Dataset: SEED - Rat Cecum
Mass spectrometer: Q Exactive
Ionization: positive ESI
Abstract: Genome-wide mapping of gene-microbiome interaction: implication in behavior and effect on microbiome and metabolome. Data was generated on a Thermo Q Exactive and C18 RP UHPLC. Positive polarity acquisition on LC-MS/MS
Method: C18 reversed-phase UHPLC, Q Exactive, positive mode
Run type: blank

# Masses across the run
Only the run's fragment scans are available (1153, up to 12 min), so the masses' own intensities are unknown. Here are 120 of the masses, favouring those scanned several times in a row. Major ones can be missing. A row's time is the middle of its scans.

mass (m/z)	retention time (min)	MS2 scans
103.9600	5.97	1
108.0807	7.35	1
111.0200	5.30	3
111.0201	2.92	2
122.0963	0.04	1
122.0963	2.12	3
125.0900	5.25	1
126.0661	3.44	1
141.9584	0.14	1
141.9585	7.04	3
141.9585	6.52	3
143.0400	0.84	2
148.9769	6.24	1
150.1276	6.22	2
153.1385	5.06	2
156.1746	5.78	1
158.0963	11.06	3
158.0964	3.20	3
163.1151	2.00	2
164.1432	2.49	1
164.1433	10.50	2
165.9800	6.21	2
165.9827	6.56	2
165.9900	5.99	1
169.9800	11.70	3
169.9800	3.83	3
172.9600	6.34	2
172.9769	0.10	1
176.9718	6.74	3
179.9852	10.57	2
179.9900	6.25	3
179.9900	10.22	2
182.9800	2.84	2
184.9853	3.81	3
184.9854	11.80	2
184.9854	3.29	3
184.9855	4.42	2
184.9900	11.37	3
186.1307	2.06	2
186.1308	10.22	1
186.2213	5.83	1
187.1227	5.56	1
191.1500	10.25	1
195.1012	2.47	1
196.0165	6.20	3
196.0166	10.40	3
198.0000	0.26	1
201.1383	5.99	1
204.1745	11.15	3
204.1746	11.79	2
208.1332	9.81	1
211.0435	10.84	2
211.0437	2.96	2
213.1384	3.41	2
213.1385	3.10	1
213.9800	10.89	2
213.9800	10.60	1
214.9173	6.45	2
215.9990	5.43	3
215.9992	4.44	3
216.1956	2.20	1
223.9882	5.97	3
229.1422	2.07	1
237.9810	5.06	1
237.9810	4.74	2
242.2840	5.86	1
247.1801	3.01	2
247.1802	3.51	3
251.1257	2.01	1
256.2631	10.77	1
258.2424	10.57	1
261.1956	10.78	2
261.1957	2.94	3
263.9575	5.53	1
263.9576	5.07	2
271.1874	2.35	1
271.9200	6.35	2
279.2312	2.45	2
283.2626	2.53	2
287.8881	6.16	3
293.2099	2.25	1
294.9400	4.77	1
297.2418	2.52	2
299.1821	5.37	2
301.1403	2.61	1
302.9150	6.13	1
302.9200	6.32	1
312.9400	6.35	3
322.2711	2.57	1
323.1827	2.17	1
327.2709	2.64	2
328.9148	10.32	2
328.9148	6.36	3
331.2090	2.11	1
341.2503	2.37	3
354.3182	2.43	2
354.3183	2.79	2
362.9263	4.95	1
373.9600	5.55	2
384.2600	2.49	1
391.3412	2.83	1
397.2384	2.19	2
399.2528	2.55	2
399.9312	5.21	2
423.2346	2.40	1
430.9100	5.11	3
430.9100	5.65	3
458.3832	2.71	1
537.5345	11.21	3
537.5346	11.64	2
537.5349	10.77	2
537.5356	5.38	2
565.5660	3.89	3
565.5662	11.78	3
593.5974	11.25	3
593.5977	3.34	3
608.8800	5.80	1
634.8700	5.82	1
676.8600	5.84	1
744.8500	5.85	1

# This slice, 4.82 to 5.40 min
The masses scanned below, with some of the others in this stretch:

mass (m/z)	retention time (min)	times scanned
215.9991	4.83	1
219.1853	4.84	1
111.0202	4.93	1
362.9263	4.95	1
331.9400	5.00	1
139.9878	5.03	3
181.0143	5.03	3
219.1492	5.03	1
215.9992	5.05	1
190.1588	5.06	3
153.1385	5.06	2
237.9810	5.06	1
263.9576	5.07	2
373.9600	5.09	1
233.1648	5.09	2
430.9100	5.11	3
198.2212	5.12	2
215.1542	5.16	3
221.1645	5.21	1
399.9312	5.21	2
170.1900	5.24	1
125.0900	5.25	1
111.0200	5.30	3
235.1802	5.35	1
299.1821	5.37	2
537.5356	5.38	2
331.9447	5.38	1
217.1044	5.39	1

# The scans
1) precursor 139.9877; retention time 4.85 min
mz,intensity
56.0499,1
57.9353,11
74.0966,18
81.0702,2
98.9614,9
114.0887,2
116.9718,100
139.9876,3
Reads as inorganic or metal-containing ion. This scan alone may not settle the call. (p = 0.78)

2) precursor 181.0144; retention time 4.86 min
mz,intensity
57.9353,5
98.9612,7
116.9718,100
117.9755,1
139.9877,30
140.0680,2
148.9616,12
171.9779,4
Reads as inorganic or metal-containing ion. (p = 0.80)

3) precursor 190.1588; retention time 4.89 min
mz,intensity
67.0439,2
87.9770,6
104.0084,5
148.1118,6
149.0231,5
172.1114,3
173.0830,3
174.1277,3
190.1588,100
Tentative composition C13H20N+.

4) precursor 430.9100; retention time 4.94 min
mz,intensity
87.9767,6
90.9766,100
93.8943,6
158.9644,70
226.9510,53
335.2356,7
Reads as salt cluster ion. (p = 0.80)

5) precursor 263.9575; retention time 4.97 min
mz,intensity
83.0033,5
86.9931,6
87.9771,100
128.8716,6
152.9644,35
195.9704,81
Reads as inorganic or metal-containing ion. (p = 0.80)

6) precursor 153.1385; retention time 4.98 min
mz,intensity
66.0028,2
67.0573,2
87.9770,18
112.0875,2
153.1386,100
Tentative composition C9H17N2+. This scan alone may not settle the call.

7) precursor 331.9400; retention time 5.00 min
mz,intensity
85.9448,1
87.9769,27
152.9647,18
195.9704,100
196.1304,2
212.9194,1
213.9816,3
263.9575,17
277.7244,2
Reads as inorganic or metal-containing ion. (p = 0.80)

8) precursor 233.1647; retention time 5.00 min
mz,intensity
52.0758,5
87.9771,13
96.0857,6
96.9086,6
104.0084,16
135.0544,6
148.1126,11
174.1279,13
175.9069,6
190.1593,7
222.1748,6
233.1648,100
Tentative composition C14H21N2O+. This spectrum alone may not be enough to confirm it.

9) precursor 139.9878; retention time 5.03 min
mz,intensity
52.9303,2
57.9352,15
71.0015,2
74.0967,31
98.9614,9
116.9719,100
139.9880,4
Reads as inorganic or metal-containing ion. This scan alone may not settle the call. (p = 0.78)

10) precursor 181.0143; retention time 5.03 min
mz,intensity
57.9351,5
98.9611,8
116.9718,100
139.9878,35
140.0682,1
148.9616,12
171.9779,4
Reads as inorganic or metal-containing ion. (p = 0.80)

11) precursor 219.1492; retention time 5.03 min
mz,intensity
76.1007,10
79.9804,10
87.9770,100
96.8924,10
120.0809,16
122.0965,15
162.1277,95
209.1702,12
Tentative composition C13H19N2O+. This ion alone may not settle the call. Some main peaks are unassigned, so the spectrum may be mixed.

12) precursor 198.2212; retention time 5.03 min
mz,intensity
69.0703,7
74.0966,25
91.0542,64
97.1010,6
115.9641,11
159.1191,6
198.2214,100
Ion C13H28N+, likely [M+H]+ of C13H27N; structure open.

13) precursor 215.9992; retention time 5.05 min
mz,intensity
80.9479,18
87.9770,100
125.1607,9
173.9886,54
Tentative composition C7H7ClN3OS+. This scan alone may not settle the call.

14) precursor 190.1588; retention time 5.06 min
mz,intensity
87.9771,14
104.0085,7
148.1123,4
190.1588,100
Tentative composition C13H20N+. This scan alone may not settle the call.

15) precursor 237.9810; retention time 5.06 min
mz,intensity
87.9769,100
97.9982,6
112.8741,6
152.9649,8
Reads as inorganic or metal-containing ion. (p = 0.65)

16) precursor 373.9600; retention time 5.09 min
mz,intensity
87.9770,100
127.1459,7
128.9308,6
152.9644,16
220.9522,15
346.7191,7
Reads as inorganic or metal-containing ion. (p = 0.80)

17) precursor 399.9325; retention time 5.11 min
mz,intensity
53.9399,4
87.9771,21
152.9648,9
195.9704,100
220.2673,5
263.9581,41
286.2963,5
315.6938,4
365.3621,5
Reads as inorganic or metal-containing ion. (p = 0.80)

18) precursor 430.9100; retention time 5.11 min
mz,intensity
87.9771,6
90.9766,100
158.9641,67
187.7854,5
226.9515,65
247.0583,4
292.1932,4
Reads as salt cluster ion. (p = 0.80)

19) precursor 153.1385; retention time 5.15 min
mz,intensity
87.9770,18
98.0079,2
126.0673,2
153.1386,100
Tentative composition C9H17N2+. This scan alone may not settle the call.

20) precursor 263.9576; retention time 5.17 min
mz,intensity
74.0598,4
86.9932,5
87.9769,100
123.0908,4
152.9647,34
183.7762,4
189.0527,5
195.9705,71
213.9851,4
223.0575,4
Reads as inorganic or metal-containing ion. (p = 0.80)

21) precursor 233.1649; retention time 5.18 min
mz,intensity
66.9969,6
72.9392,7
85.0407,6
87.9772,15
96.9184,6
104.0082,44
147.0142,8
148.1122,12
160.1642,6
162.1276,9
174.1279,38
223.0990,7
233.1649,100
Tentative composition C14H21N2O+.

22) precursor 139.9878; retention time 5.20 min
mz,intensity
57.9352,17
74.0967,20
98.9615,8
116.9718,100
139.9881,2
Reads as inorganic or metal-containing ion. (p = 0.80)

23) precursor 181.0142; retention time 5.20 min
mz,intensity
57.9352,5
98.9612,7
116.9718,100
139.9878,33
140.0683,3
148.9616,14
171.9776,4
Reads as inorganic or metal-containing ion. (p = 0.80)

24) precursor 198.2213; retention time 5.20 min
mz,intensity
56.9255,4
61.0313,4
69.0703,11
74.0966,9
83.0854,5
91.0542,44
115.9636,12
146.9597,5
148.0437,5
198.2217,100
Ion C13H28N+, likely [M+H]+ of C13H27N; structure open.

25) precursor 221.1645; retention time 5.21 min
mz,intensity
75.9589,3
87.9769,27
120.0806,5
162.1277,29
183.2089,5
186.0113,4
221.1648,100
Tentative composition C13H21N2O+. This spectrum alone may not be enough to confirm it.

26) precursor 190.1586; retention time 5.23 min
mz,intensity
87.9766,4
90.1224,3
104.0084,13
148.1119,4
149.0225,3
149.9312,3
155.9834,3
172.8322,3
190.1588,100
Tentative composition C13H20N+. This scan alone may not settle the call.

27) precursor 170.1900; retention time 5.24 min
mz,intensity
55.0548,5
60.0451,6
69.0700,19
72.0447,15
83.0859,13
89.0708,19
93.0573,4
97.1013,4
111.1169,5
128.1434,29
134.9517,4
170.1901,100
Ion C11H24N+, likely [M+H]+ of C11H23N; structure open. (p = 0.95).
Peak assignments: 55.0548 C4H7+; 69.0700 C5H9+; 83.0859 C6H11+ loss of C5H13N; 97.1013 C7H13+ loss of C4H11N; 111.1169 C8H15+ loss of C3H9N; 128.1434 C8H18N+ loss of C3H6; 170.1901 C11H24N+ precursor
Possible structures for C11H23N [M+H]+ (probability): CCCCCC=CCNCCC (in silico) 14%; undec-10-en-1-amine, C=CCCCCCCCCCN 10%; N-methyldec-2-en-1-amine, CCCCCCCC=CCNC 7%; not listed 69%

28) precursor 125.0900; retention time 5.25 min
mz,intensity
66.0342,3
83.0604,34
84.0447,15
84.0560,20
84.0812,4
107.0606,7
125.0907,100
Ion C6H10N3+, likely [M+H]+ of C6H9N3; structure open. The selected precursor is its M+1 isotope peak. (p = 0.85)

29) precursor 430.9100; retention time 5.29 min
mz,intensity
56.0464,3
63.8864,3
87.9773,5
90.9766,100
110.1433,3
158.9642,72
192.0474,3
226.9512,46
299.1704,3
Reads as salt cluster ion. (p = 0.80)

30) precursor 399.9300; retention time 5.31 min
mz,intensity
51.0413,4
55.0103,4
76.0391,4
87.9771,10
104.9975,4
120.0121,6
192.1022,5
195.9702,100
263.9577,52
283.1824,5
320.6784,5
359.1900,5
Reads as inorganic or metal-containing ion. (p = 0.80)

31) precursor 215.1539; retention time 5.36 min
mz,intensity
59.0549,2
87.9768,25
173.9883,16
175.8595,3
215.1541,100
Tentative composition C14H19N2+.

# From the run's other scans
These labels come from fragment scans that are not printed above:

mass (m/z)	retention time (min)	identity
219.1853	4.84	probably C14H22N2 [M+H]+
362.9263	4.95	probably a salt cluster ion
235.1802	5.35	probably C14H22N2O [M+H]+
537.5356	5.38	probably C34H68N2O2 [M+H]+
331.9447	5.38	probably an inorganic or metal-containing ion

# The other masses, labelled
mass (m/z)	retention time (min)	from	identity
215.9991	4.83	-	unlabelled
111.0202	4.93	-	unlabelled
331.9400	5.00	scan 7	probably an inorganic or metal-containing ion
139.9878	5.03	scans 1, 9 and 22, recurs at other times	probably an inorganic or metal-containing ion (perhaps background, or a peak's tail)
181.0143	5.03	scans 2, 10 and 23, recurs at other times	probably an inorganic or metal-containing ion (perhaps background, or a peak's tail)
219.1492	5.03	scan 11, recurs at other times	tentatively C13H19N2O+ (the spectrum may be mixed) (perhaps background, or a peak's tail)
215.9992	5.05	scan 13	tentatively C7H7ClN3OS+
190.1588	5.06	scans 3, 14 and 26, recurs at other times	tentatively C13H20N+ (perhaps background, or a peak's tail)
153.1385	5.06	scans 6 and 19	tentatively C9H17N2+
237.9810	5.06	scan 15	probably an inorganic or metal-containing ion
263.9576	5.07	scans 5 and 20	probably an inorganic or metal-containing ion
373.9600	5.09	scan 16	probably an inorganic or metal-containing ion
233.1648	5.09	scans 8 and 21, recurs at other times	tentatively C14H21N2O+ (perhaps background, or a peak's tail)
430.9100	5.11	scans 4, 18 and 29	probably a salt cluster ion
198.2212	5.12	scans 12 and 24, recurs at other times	probably C13H27N [M+H]+ (perhaps background, or a peak's tail)
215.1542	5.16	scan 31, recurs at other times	tentatively C14H19N2+ (perhaps background, or a peak's tail)
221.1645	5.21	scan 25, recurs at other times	tentatively C13H21N2O+ (perhaps background, or a peak's tail)
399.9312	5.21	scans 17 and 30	probably an inorganic or metal-containing ion
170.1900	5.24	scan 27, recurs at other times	probably C11H23N [M+H]+ (perhaps background, or a peak's tail)
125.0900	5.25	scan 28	perhaps an isotope peak of C6H10N3+
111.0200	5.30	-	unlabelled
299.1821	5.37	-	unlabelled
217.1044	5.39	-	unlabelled